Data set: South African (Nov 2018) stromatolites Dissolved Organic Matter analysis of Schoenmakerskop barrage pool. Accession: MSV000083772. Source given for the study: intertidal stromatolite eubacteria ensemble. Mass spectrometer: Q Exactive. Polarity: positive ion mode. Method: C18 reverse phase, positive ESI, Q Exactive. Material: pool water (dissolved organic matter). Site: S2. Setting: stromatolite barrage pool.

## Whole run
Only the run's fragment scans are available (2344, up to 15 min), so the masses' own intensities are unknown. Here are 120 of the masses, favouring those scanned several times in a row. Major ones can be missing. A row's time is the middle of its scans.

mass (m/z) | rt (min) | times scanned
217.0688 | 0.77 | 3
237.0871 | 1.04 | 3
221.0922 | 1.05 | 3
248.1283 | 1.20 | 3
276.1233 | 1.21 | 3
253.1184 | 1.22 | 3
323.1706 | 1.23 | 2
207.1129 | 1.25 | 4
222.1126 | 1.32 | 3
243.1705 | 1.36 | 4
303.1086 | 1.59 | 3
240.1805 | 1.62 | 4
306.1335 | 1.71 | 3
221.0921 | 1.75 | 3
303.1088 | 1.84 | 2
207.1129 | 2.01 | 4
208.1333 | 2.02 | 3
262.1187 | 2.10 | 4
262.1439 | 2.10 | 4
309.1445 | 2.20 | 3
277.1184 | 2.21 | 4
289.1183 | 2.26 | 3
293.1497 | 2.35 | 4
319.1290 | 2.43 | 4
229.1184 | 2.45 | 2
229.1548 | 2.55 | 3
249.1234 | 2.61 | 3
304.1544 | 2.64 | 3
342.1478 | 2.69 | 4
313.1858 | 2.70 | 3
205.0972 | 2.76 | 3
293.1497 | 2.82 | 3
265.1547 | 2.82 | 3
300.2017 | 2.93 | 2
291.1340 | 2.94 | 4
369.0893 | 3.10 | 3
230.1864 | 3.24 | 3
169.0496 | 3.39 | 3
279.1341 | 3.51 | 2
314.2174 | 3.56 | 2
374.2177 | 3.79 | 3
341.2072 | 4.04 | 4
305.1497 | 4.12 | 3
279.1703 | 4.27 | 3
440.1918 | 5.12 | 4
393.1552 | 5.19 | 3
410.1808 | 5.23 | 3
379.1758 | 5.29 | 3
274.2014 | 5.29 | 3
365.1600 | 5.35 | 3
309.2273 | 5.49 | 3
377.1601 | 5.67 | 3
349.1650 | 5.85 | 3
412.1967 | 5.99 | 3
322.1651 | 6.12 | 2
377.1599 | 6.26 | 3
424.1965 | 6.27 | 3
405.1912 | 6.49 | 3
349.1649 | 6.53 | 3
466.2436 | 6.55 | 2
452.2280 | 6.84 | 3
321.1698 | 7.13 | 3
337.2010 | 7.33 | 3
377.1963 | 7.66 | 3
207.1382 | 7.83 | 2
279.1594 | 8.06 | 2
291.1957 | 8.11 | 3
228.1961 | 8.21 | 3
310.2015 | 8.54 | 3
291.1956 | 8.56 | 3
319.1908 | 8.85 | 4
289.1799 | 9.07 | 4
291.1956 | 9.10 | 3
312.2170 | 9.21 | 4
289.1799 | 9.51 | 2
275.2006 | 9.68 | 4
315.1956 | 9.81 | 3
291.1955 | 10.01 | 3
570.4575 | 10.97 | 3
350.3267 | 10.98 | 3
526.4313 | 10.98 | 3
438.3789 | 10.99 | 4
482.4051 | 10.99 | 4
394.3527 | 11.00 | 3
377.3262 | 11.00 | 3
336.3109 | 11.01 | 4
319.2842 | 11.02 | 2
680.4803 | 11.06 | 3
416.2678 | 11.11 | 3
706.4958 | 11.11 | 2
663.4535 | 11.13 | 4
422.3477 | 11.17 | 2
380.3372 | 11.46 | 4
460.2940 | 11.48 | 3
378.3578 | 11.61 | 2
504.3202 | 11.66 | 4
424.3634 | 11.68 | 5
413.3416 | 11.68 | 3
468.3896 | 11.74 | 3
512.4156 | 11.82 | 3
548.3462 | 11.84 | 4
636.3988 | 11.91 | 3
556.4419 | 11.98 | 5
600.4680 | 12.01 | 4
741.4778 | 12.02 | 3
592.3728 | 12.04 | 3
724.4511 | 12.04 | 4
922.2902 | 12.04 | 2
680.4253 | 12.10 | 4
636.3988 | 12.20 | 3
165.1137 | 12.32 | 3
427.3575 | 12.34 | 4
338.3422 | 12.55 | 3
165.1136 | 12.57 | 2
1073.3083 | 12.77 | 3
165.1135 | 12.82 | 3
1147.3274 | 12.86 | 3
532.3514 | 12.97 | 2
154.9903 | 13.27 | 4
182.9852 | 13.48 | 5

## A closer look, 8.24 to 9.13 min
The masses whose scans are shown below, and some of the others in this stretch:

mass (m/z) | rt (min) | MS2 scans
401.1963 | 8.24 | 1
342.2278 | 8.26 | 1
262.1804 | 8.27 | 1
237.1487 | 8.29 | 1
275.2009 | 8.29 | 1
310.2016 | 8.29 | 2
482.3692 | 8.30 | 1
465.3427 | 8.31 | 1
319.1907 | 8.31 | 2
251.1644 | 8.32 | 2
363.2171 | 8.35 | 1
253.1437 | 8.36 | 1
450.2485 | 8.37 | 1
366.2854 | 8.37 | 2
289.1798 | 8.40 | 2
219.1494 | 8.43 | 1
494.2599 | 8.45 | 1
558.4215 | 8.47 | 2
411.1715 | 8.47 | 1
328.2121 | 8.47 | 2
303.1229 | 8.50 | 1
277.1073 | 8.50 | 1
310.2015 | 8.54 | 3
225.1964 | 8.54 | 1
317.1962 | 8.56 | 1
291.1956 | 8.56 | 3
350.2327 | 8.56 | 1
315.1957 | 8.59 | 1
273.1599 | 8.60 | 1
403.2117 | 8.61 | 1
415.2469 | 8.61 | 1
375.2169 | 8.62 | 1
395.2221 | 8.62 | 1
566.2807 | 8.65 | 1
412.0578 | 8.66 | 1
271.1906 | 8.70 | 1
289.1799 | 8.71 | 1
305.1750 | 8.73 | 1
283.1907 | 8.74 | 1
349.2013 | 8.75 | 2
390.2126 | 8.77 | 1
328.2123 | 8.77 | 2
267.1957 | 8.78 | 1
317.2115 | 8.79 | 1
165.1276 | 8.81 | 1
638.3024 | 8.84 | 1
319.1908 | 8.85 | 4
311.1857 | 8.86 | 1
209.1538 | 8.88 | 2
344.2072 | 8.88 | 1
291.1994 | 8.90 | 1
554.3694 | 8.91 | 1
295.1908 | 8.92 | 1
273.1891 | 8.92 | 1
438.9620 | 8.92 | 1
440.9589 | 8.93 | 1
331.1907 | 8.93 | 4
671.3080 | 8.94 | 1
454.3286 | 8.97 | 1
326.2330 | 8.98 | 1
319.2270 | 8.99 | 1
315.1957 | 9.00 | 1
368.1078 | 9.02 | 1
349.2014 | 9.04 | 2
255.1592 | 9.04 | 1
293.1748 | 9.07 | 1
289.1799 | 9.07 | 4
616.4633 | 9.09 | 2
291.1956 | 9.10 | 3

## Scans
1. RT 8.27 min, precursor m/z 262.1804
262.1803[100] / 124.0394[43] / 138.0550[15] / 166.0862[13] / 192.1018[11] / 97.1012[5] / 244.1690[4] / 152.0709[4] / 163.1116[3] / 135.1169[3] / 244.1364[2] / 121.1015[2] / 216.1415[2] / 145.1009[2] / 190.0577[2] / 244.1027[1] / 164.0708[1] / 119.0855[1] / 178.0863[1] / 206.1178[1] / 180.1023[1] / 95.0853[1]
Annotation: Ion formula C16H24NO2+; adduct and structure open. Estimated probability 1.00.
Fragment ions:
  262.1803: precursor
  244.1690: C16H22NO+ (H2O lost)
  192.1018: C11H14NO2+ (C5H10 lost)
  166.0862: C9H12NO2+ (C7H12 lost)
  163.1116: C11H15O+ (C5H9NO lost)
  152.0709: C8H10NO2+
  145.1009: C11H13+
  138.0550: C7H8NO2+
  135.1169: C10H15+
  124.0394: C6H6NO2+
  97.1012: C7H13+

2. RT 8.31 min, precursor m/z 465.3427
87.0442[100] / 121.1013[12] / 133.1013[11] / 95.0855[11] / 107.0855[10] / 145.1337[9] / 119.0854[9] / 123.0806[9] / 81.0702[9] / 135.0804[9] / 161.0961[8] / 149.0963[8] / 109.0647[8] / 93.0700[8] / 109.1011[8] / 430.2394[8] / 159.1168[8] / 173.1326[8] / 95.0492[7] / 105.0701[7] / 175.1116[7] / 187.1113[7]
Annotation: Ranked ion formulas (unconfirmed): C24H49O8+, score 0.68. If right, neutral C24H48O8, [M+H]+. Under C24H49O8+: assigned product ions: 187.1113 C13H15O+, 175.1116 C12H15O+, 173.1326 C13H17+, 161.0961 C11H13O+, 159.1168 C12H15+, 149.0963 C10H13O+, 135.0804 C9H11O+, 133.1013 C10H13+, 123.0806 C8H11O+, 119.0854 C9H11+, 109.1011 C8H13+, 109.0647 C7H9O+, 107.0855 C8H11+, 105.0701 C8H9+, 95.0855 C7H11+, 95.0492 C6H7O+, 93.0700 C7H9+, 87.0442 C4H7O2+, 81.0702 C6H9+.

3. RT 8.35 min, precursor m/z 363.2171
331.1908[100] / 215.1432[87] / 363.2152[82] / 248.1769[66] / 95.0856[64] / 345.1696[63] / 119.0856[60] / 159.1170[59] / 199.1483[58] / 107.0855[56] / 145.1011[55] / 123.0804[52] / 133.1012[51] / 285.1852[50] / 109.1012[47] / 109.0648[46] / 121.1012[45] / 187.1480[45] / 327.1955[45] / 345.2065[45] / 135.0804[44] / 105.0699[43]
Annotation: Ion formula C21H31O5+; adduct and structure open. Estimated probability 0.99.
Fragment ions:
  363.2152: precursor
  345.2065: C21H29O4+ (H2O lost)
  331.1908: C20H27O4+ (CH4O lost)
  327.1955: C21H27O3+ (2 H2O lost)
  285.1852: C19H25O2+ (C2H6O3 lost)
  248.1769: C16H24O2+•
  215.1432: C15H19O+
  199.1483: C15H19+
  187.1480: C14H19+
  159.1170: C12H15+
  145.1011: C11H13+
  135.0804: C9H11O+
  133.1012: C10H13+
  123.0804: C8H11O+
  119.0856: C9H11+
  109.1012: C8H13+
  109.0648: C7H9O+
  107.0855: C8H11+
  105.0699: C8H9+
  95.0856: C7H11+

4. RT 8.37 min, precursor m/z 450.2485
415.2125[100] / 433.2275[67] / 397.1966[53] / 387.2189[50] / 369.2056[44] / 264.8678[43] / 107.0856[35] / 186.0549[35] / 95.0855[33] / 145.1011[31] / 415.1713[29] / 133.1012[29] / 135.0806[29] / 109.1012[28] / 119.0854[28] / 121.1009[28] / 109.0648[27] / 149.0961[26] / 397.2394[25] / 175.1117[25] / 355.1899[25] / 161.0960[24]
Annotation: Ion formula C24H36NO7+; adduct and structure open. Estimated probability 0.90.
Fragment ions:
  415.2125: C24H31O6+ (H2O + NH3 lost)
  369.2056: C23H29O4+
  355.1899: C22H27O4+
  186.0549: C11H8NO2+
  175.1117: C12H15O+
  161.0960: C11H13O+
  149.0961: C10H13O+
  145.1011: C11H13+
  135.0806: C9H11O+
  133.1012: C10H13+
  119.0854: C9H11+
  109.1012: C8H13+
  109.0648: C7H9O+
  107.0856: C8H11+
  95.0855: C7H11+

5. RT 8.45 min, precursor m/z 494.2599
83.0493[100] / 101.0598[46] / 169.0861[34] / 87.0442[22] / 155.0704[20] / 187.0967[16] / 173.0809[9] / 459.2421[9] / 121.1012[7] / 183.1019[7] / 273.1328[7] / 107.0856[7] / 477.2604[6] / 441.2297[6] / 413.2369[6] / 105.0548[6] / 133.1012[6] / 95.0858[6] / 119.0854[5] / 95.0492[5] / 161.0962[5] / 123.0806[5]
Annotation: C22H40NO11+; most likely C22H36O11 as [M+NH4]+. No structure assigned. Estimated probability 0.96. Class: Carboxylic acids and derivatives.
Fragment ions:
  413.2369: C18H37O10+ (C4H3NO lost)
  273.1328: C13H21O6+
  187.0967: C9H15O4+
  183.1019: C10H15O3+
  173.0809: C8H13O4+
  169.0861: C9H13O3+
  161.0962: C11H13O+
  155.0704: C8H11O3+
  133.1012: C10H13+
  123.0806: C8H11O+
  119.0854: C9H11+
  107.0856: C8H11+
  105.0548: C4H9O3+
  101.0598: C5H9O2+
  95.0858: C7H11+
  95.0492: C6H7O+
  87.0442: C4H7O2+
  83.0493: C5H7O+

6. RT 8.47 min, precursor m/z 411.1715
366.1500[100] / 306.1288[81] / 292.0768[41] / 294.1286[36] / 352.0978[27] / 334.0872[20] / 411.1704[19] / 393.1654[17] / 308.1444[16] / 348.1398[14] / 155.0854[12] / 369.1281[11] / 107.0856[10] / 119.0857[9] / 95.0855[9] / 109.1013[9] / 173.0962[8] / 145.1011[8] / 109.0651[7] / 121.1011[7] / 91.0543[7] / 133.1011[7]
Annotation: Mass differences fit CH3NO to 366.1500, C3H9N to 352.0978. Small ions: 155.0854 C12H11+, 145.1011 C11H13+, 133.1011 C10H13+, 119.0857 C9H11+, 109.1013 C8H13+, 109.0651 C7H9O+, 107.0856 C8H11+, 95.0855 C7H11+, 91.0543 C7H7+. Ranked ion formulas (unconfirmed): C23H24FN2O4+, score 0.18.

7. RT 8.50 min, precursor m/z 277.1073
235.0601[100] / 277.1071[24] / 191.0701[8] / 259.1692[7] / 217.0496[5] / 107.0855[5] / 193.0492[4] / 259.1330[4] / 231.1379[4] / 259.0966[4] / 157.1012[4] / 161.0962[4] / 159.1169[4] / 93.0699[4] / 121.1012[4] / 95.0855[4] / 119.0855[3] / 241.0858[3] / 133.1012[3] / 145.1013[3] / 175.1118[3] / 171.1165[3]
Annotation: Ion formula C15H17O5+; adduct and structure open. Estimated probability 0.99.
Fragment ions:
  277.1071: precursor
  259.0966: C15H15O4+ (H2O lost)
  235.0601: C12H11O5+ (C3H6 lost)
  217.0496: C12H9O4+ (C3H8O lost)
  193.0492: C10H9O4+ (C5H8O lost)
  191.0701: C11H11O3+ (C4H6O2 lost)
  157.1012: C12H13+
  107.0855: C8H11+

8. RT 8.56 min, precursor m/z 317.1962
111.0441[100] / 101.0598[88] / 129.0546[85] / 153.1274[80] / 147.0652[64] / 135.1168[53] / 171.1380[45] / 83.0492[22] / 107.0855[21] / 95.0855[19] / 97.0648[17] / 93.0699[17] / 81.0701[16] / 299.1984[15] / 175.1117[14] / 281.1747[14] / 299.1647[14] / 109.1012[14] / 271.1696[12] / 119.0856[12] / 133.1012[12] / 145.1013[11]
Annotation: C16H29O6+; most likely C16H28O6 as [M+H]+. No structure assigned. Estimated probability 0.96.
Fragment ions:
  281.1747: C16H25O4+ (2 H2O lost)
  171.1380: C10H19O2+
  153.1274: C10H17O+
  147.0652: C6H11O4+
  145.1013: C11H13+
  135.1168: C10H15+
  133.1012: C10H13+
  129.0546: C6H9O3+
  119.0856: C9H11+
  111.0441: C6H7O2+
  109.1012: C8H13+
  107.0855: C8H11+
  101.0598: C5H9O2+
  97.0648: C6H9O+
  95.0855: C7H11+
  93.0699: C7H9+
  83.0492: C5H7O+
  81.0701: C6H9+

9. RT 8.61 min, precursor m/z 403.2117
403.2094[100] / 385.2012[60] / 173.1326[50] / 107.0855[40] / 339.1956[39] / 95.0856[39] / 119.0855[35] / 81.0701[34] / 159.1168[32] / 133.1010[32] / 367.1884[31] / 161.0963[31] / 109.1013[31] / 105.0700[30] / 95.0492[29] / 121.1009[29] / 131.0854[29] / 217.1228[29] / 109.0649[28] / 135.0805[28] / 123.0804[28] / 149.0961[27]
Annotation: Ion formula C23H31O6+; adduct and structure open. Estimated probability 0.98.
Fragment ions:
  403.2094: precursor
  385.2012: C23H29O5+ (H2O lost)
  339.1956: C22H27O3+ (CH2O2 + H2O lost)
  217.1228: C14H17O2+
  173.1326: C13H17+
  161.0963: C11H13O+
  159.1168: C12H15+
  149.0961: C10H13O+
  135.0805: C9H11O+
  133.1010: C10H13+
  131.0854: C10H11+
  123.0804: C8H11O+
  119.0855: C9H11+
  109.1013: C8H13+
  109.0649: C7H9O+
  107.0855: C8H11+
  105.0700: C8H9+
  95.0856: C7H11+
  95.0492: C6H7O+
  81.0701: C6H9+

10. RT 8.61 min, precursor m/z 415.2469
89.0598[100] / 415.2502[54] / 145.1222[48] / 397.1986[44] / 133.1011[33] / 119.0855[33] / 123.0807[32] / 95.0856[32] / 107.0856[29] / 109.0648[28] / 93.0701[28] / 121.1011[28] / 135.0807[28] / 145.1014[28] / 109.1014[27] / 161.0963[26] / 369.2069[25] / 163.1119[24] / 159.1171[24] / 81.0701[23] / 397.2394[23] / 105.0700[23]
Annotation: Small ions: 163.1119 C11H15O+, 159.1171 C12H15+, 145.1222 C8H17O2+, 145.1014 C11H13+, 135.0807 C9H11O+, 133.1011 C10H13+, 123.0807 C8H11O+, 119.0855 C9H11+, 109.1014 C8H13+, 109.0648 C7H9O+, 107.0856 C8H11+, 105.0700 C8H9+, 95.0856 C7H11+, 93.0701 C7H9+, 89.0598 C4H9O2+, 81.0701 C6H9+.

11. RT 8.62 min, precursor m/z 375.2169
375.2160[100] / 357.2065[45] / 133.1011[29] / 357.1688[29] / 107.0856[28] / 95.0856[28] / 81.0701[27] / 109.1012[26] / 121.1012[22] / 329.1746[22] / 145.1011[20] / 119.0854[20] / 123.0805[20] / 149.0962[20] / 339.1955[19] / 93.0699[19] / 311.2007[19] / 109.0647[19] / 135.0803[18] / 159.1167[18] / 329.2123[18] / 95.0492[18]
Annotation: Ion formula C22H31O5+; adduct and structure open. Estimated probability 1.00.
Fragment ions:
  375.2160: precursor
  357.2065: C22H29O4+ (H2O lost)
  339.1955: C22H27O3+ (2 H2O lost)
  329.1746: C20H25O4+ (C2H6O lost)
  311.2007: C21H27O2+ (CH2O2 + H2O lost)
  159.1167: C12H15+
  149.0962: C10H13O+
  145.1011: C11H13+
  135.0803: C9H11O+
  133.1011: C10H13+
  123.0805: C8H11O+
  119.0854: C9H11+
  109.1012: C8H13+
  109.0647: C7H9O+
  107.0856: C8H11+
  95.0856: C7H11+
  95.0492: C6H7O+
  93.0699: C7H9+
  81.0701: C6H9+

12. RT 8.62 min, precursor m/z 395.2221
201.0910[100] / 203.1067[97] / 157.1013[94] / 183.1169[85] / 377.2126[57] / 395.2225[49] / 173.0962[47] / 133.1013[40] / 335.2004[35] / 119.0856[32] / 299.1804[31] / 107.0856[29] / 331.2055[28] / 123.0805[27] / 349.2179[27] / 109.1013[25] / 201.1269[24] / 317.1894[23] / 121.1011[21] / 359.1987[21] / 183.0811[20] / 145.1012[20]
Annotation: Ion formula C25H31O4+; adduct and structure open. Estimated probability 0.99.
Fragment ions:
  395.2225: precursor
  335.2004: C23H27O2+ (C2H4O2 lost)
  331.2055: C24H27O+ (CH2O2 + H2O lost)
  317.1894: C23H25O+ (C2H6O3 lost)
  203.1067: C13H15O2+
  201.1269: C14H17O+
  201.0910: C13H13O2+
  183.1169: C14H15+
  183.0811: C13H11O+
  173.0962: C12H13O+
  157.1013: C12H13+
  145.1012: C11H13+
  133.1013: C10H13+
  123.0805: C8H11O+
  119.0856: C9H11+
  109.1013: C8H13+
  107.0856: C8H11+

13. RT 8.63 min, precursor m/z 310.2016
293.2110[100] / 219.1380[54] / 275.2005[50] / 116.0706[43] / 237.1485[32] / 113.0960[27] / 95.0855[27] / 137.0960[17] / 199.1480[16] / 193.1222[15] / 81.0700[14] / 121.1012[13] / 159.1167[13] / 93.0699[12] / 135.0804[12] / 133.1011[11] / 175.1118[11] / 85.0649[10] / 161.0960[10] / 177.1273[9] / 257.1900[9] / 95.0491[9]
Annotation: Ion formula C17H28NO4+; adduct and structure open. Estimated probability 0.99.
Fragment ions:
  237.1485: C14H21O3+ (C3H7NO lost)
  219.1380: C14H19O2+ (C3H9NO2 lost)
  199.1480: C15H19+
  193.1222: C12H17O2+
  177.1273: C12H17O+
  175.1118: C12H15O+
  161.0960: C11H13O+
  159.1167: C12H15+
  137.0960: C9H13O+
  135.0804: C9H11O+
  133.1011: C10H13+
  116.0706: C5H10NO2+
  113.0960: C7H13O+
  95.0855: C7H11+
  95.0491: C6H7O+
  93.0699: C7H9+
  85.0649: C5H9O+
  81.0700: C6H9+

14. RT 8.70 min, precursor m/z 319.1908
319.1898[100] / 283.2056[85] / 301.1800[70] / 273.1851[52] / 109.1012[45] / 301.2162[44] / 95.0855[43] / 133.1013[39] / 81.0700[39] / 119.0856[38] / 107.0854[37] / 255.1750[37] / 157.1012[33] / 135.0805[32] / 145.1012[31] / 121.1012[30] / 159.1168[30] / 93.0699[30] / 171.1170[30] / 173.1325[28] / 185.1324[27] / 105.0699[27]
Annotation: Ion formula C19H27O4+; adduct and structure open. Estimated probability 0.95.
Fragment ions:
  319.1898: precursor
  301.1800: C19H25O3+ (H2O lost)
  273.1851: C18H25O2+ (CH2O2 lost)
  255.1750: C18H23O+ (CH2O2 + H2O lost)
  185.1324: C14H17+
  173.1325: C13H17+
  171.1170: C13H15+
  159.1168: C12H15+
  157.1012: C12H13+
  145.1012: C11H13+
  135.0805: C9H11O+
  133.1013: C10H13+
  119.0856: C9H11+
  109.1012: C8H13+
  107.0854: C8H11+
  105.0699: C8H9+
  95.0855: C7H11+
  93.0699: C7H9+
  81.0700: C6H9+

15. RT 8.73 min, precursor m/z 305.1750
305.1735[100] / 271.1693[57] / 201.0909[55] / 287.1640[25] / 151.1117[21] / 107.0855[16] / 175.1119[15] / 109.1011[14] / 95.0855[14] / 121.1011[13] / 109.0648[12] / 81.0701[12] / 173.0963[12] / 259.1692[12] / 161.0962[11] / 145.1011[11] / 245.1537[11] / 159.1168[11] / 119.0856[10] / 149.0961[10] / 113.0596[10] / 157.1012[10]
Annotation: Ion formula C18H25O4+; adduct and structure open. Estimated probability 0.99.
Fragment ions:
  305.1735: precursor
  287.1640: C18H23O3+ (H2O lost)
  259.1692: C17H23O2+ (CH2O2 lost)
  245.1537: C16H21O2+ (C2H4O2 lost)
  201.0909: C13H13O2+
  175.1119: C12H15O+
  173.0963: C12H13O+
  161.0962: C11H13O+
  159.1168: C12H15+
  157.1012: C12H13+
  151.1117: C10H15O+
  149.0961: C10H13O+
  145.1011: C11H13+
  119.0856: C9H11+
  113.0596: C6H9O2+
  109.1011: C8H13+
  109.0648: C7H9O+
  107.0855: C8H11+
  95.0855: C7H11+
  81.0701: C6H9+

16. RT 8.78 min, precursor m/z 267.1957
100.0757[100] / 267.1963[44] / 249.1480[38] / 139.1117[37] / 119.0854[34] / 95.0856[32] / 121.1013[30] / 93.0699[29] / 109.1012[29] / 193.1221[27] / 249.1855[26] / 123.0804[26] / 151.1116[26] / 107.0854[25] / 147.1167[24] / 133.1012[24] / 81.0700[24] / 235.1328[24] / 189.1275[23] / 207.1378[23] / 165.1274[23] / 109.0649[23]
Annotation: Ion formula C16H27O3+; adduct and structure open. Estimated probability 0.99.
Fragment ions:
  267.1963: precursor
  249.1855: C16H25O2+ (H2O lost)
  207.1378: C13H19O2+ (C3H8O lost)
  193.1221: C12H17O2+ (C4H10O lost)
  189.1275: C13H17O+
  165.1274: C11H17O+
  151.1116: C10H15O+
  147.1167: C11H15+
  139.1117: C9H15O+
  133.1012: C10H13+
  123.0804: C8H11O+
  119.0854: C9H11+
  109.1012: C8H13+
  109.0649: C7H9O+
  107.0854: C8H11+
  95.0856: C7H11+
  93.0699: C7H9+
  81.0700: C6H9+

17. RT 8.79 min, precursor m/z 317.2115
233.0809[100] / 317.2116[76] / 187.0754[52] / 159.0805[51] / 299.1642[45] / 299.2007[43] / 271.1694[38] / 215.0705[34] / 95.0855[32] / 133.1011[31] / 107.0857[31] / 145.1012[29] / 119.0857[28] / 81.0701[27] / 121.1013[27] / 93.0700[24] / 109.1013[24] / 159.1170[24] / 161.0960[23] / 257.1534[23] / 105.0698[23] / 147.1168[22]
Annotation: Ion formula C20H29O3+; adduct and structure open. Estimated probability 1.00.
Fragment ions:
  317.2116: precursor
  299.2007: C20H27O2+ (H2O lost)
  271.1694: C18H23O2+ (C2H6O lost)
  257.1534: C17H21O2+ (C3H8O lost)
  187.0754: C12H11O2+
  161.0960: C11H13O+
  159.1170: C12H15+
  159.0805: C11H11O+
  147.1168: C11H15+
  145.1012: C11H13+
  133.1011: C10H13+
  119.0857: C9H11+
  109.1013: C8H13+
  107.0857: C8H11+
  105.0698: C8H9+
  95.0855: C7H11+
  93.0700: C7H9+
  81.0701: C6H9+

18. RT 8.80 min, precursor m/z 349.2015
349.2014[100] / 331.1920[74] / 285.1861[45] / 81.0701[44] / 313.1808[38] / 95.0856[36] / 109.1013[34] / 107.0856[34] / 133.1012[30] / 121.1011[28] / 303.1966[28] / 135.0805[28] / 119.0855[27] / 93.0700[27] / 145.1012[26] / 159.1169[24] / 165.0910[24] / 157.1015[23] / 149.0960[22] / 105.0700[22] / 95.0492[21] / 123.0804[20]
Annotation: C20H29O5+; most likely C20H28O5 as [M+H]+. No structure assigned. Estimated probability 0.72.
Fragment ions:
  349.2014: precursor
  165.0910: C10H13O2+
  159.1169: C12H15+
  157.1015: C12H13+
  149.0960: C10H13O+
  145.1012: C11H13+
  135.0805: C9H11O+
  133.1012: C10H13+
  123.0804: C8H11O+
  119.0855: C9H11+
  109.1013: C8H13+
  107.0856: C8H11+
  105.0700: C8H9+
  95.0856: C7H11+
  95.0492: C6H7O+
  93.0700: C7H9+
  81.0701: C6H9+

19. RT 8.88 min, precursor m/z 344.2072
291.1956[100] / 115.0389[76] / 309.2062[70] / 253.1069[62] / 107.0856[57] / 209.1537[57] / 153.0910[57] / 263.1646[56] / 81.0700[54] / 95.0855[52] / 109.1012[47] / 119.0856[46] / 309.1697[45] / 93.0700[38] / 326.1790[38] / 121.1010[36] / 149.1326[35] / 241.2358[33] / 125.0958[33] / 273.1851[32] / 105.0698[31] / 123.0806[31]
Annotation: Ion formula probably C17H30NO6+. This scan alone may not settle the call. Estimated probability 0.89.
Fragment ions:
  309.1697: C17H25O5+ (H2O + NH3 lost)
  263.1646: C16H23O3+
  209.1537: C13H21O2+
  153.0910: C9H13O2+
  149.1326: C11H17+
  125.0958: C8H13O+
  123.0806: C8H11O+
  119.0856: C9H11+
  115.0389: C5H7O3+
  109.1012: C8H13+
  107.0856: C8H11+
  105.0698: C8H9+
  95.0855: C7H11+
  93.0700: C7H9+
  81.0700: C6H9+

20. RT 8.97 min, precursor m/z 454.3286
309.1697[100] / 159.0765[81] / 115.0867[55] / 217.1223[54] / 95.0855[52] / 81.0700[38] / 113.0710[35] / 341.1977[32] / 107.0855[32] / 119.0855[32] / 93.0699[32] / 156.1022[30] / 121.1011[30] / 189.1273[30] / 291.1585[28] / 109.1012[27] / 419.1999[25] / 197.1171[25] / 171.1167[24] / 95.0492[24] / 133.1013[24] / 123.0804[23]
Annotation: Small ions: 171.1167 C13H15+, 159.0765 C6H11N2O3+, 156.1022 C8H14NO2+, 133.1013 C10H13+, 123.0804 C8H11O+, 119.0855 C9H11+, 115.0867 C5H11N2O+, 113.0710 C5H9N2O+, 109.1012 C8H13+, 107.0855 C8H11+, 95.0855 C7H11+, 95.0492 C6H7O+, 93.0699 C7H9+, 81.0700 C6H9+.

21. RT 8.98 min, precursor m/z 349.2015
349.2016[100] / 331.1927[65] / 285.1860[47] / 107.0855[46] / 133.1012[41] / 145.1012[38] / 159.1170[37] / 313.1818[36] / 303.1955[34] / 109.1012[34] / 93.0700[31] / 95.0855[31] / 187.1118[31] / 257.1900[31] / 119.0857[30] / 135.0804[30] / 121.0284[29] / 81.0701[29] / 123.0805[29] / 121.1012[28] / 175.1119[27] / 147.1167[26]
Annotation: C20H29O5+; most likely C20H28O5 as [M+H]+. No structure assigned. Estimated probability 0.86.
Fragment ions:
  349.2016: precursor
  303.1955: C19H27O3+ (CH2O2 lost)
  257.1900: C18H25O+ (C2H4O4 lost)
  187.1118: C13H15O+
  175.1119: C12H15O+
  159.1170: C12H15+
  147.1167: C11H15+
  145.1012: C11H13+
  135.0804: C9H11O+
  133.1012: C10H13+
  123.0805: C8H11O+
  121.0284: C7H5O2+
  119.0857: C9H11+
  109.1012: C8H13+
  107.0855: C8H11+
  95.0855: C7H11+
  93.0700: C7H9+
  81.0701: C6H9+

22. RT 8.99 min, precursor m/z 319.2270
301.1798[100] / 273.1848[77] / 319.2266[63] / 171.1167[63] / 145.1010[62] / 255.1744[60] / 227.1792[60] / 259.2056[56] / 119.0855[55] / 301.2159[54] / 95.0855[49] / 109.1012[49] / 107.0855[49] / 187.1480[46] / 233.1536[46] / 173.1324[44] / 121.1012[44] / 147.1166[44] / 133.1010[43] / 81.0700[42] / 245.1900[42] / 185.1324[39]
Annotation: Ion formula C20H31O3+; adduct and structure open. Estimated probability 1.00.
Fragment ions:
  319.2266: precursor
  301.2159: C20H29O2+ (H2O lost)
  273.1848: C18H25O2+ (C2H6O lost)
  259.2056: C18H27O+ (C2H4O2 lost)
  255.1744: C18H23O+
  245.1900: C17H25O+ (C3H6O2 lost)
  233.1536: C15H21O2+ (C5H10O lost)
  227.1792: C17H23+ (C3H8O3 lost)
  187.1480: C14H19+
  185.1324: C14H17+
  173.1324: C13H17+
  171.1167: C13H15+
  147.1166: C11H15+
  145.1010: C11H13+
  133.1010: C10H13+
  119.0855: C9H11+
  109.1012: C8H13+
  107.0855: C8H11+
  95.0855: C7H11+
  81.0700: C6H9+

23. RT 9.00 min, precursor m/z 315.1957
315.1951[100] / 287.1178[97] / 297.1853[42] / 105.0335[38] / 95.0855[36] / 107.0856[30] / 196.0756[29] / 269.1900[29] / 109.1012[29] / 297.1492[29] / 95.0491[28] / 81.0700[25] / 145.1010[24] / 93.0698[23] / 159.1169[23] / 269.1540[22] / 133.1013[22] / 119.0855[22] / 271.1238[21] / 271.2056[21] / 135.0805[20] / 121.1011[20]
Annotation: Ion formula C20H27O3+; adduct and structure open. Estimated probability 0.99.
Fragment ions:
  315.1951: precursor
  297.1853: C20H25O2+ (H2O lost)
  271.2056: C19H27O+ (CO2 lost)
  269.1900: C19H25O+ (CH2O2 lost)
  269.1540: C18H21O2+ (C2H6O lost)
  159.1169: C12H15+
  145.1010: C11H13+
  135.0805: C9H11O+
  133.1013: C10H13+
  119.0855: C9H11+
  109.1012: C8H13+
  107.0856: C8H11+
  105.0335: C7H5O+
  95.0855: C7H11+
  95.0491: C6H7O+
  93.0698: C7H9+
  81.0700: C6H9+

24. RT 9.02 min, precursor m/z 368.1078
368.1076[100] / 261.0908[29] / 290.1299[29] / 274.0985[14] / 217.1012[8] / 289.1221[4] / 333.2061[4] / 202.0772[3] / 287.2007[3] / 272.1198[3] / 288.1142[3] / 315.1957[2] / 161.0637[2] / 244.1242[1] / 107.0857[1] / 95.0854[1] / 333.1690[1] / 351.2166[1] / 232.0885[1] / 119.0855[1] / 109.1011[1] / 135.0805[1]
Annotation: Tentatively CC(C)c1nc(N(C)S(C)(=O)=O)nc(-c2ccc(F)cc2)c1C(=O)O or a related isomer (C16H18FN3O4S, [M+H]+). Estimated probability 0.51.
Chance of each structure for C16H18FN3O4S [M+H]+:
  0.28 CC(C)c1nc(N(C)S(C)(=O)=O)nc(-c2ccc(F)cc2)c1C(=O)O
  0.72 not listed
Fragment ions:
  368.1076: precursor
  290.1299: C15H17FN3O2+ (CH2O2S lost)
  289.1221: C15H16FN3O2+•
  288.1142: C15H15FN3O2+ (CH4O2S lost)
  274.0985: C14H13FN3O2+ (C2H6O2S lost)
  272.1198: C15H15FN3O+ (CH4O3S lost)
  261.0908: C10H17N2O4S+
  244.1242: C14H15FN3+
  232.0885: C12H11FN3O+
  202.0772: C11H9FN3+
  161.0637: C7H13O2S+
  119.0855: C9H11+
  109.1011: C8H13+
  95.0854: C7H11+

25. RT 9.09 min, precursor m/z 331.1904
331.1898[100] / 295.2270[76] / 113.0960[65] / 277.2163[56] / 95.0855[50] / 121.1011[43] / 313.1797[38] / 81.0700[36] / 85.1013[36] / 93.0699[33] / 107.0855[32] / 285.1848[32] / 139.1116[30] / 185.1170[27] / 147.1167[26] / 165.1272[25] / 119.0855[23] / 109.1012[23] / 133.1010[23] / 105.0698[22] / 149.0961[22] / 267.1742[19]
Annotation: Ion formula C20H27O4+; adduct and structure open. Estimated probability 1.00.
Fragment ions:
  331.1898: precursor
  313.1797: C20H25O3+ (H2O lost)
  285.1848: C19H25O2+ (CH2O2 lost)
  267.1742: C19H23O+ (CH2O2 + H2O lost)
  185.1170: C10H17O3+
  165.1272: C11H17O+
  149.0961: C10H13O+
  147.1167: C11H15+
  139.1116: C9H15O+
  133.1010: C10H13+
  119.0855: C9H11+
  113.0960: C7H13O+
  109.1012: C8H13+
  107.0855: C8H11+
  105.0698: C8H9+
  95.0855: C7H11+
  93.0699: C7H9+
  85.1013: C6H13+
  81.0700: C6H9+

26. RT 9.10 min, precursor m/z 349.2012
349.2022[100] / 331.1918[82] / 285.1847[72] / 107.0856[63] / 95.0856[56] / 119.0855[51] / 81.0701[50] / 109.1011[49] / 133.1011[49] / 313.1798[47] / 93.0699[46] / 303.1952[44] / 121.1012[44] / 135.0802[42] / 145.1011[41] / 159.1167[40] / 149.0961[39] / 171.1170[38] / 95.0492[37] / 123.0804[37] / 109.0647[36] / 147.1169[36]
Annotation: C20H29O5+; most likely C20H28O5 as [M+H]+. No structure assigned. Estimated probability 0.87.
Fragment ions:
  349.2022: precursor
  313.1798: C20H25O3+ (2 H2O lost)
  303.1952: C19H27O3+ (CH2O2 lost)
  285.1847: C19H25O2+ (CH2O2 + H2O lost)
  171.1170: C13H15+
  159.1167: C12H15+
  149.0961: C10H13O+
  147.1169: C11H15+
  145.1011: C11H13+
  135.0802: C9H11O+
  133.1011: C10H13+
  123.0804: C8H11O+
  119.0855: C9H11+
  109.1011: C8H13+
  109.0647: C7H9O+
  107.0856: C8H11+
  95.0856: C7H11+
  95.0492: C6H7O+
  93.0699: C7H9+
  81.0701: C6H9+

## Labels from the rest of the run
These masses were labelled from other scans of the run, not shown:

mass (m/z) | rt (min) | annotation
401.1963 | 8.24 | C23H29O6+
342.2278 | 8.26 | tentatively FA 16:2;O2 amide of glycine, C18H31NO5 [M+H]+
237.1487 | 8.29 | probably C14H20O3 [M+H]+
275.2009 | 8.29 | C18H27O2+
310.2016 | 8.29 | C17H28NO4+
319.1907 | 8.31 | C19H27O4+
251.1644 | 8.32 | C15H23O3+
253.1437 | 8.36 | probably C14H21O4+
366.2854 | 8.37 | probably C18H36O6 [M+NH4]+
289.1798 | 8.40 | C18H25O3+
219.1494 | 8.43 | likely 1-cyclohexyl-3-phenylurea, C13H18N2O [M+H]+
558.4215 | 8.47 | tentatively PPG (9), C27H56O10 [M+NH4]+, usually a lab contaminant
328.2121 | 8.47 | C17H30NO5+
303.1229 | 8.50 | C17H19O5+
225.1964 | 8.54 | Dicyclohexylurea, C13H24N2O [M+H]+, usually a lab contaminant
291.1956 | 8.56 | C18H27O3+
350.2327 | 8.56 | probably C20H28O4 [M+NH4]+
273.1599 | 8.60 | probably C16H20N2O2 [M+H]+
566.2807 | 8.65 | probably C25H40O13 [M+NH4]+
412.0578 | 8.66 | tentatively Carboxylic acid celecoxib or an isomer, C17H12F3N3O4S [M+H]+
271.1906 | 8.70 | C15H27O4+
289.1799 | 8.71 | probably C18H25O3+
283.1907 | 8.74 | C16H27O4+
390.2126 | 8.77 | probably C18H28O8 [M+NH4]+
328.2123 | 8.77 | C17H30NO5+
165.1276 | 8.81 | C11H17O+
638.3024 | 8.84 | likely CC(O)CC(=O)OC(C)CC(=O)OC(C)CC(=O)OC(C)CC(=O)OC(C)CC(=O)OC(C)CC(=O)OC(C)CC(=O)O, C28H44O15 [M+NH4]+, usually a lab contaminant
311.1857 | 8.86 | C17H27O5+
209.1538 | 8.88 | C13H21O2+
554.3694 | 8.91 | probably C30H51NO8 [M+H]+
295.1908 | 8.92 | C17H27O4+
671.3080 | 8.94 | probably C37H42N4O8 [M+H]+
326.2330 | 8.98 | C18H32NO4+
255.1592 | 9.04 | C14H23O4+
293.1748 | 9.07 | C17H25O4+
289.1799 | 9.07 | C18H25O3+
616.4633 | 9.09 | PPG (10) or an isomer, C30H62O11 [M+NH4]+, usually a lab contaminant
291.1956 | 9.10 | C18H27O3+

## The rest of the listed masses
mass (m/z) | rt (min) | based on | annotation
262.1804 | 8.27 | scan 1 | C16H24NO2+
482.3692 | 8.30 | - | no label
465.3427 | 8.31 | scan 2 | no label
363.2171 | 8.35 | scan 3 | C21H31O5+
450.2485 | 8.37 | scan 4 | C24H36NO7+
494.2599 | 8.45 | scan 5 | probably C22H36O11 [M+NH4]+
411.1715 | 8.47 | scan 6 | no label
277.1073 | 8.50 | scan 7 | C15H17O5+
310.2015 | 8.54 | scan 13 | C17H28NO4+
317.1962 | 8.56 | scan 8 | probably C16H28O6 [M+H]+
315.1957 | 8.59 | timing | probably [M+H-H2O]+ of the molecule that gives 350.2327 (C20H28O4)
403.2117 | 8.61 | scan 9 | C23H31O6+
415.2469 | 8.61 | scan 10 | no label
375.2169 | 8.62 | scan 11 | C22H31O5+
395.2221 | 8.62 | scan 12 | C25H31O4+
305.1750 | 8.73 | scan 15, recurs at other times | C18H25O4+ (perhaps background, or a peak's tail)
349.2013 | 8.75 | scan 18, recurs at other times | probably C20H28O5 [M+H]+ (perhaps background, or a peak's tail)
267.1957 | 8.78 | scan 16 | C16H27O3+
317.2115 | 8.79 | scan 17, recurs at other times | C20H29O3+ (perhaps background, or a peak's tail)
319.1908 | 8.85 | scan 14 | C19H27O4+
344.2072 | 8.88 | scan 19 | tentatively C17H30NO6+
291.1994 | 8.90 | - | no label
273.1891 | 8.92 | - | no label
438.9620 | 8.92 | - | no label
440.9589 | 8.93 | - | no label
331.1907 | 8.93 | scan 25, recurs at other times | C20H27O4+ (perhaps background, or a peak's tail)
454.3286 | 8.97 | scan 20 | no label
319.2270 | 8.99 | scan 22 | C20H31O3+
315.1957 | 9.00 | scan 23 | C20H27O3+
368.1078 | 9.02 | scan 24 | tentatively CC(C)c1nc(N(C)S(C)(=O)=O)nc(-c2ccc(F)cc2)c1C(=O)O or an isomer, C16H18FN3O4S [M+H]+
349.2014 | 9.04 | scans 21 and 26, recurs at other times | probably C20H28O5 [M+H]+ (perhaps background, or a peak's tail)

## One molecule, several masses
- At 8.56 min, 2 masses probably come from one molecule, C20H28O4: 350.2327 [M+NH4]+ and 315.1957 [M+H-H2O]+.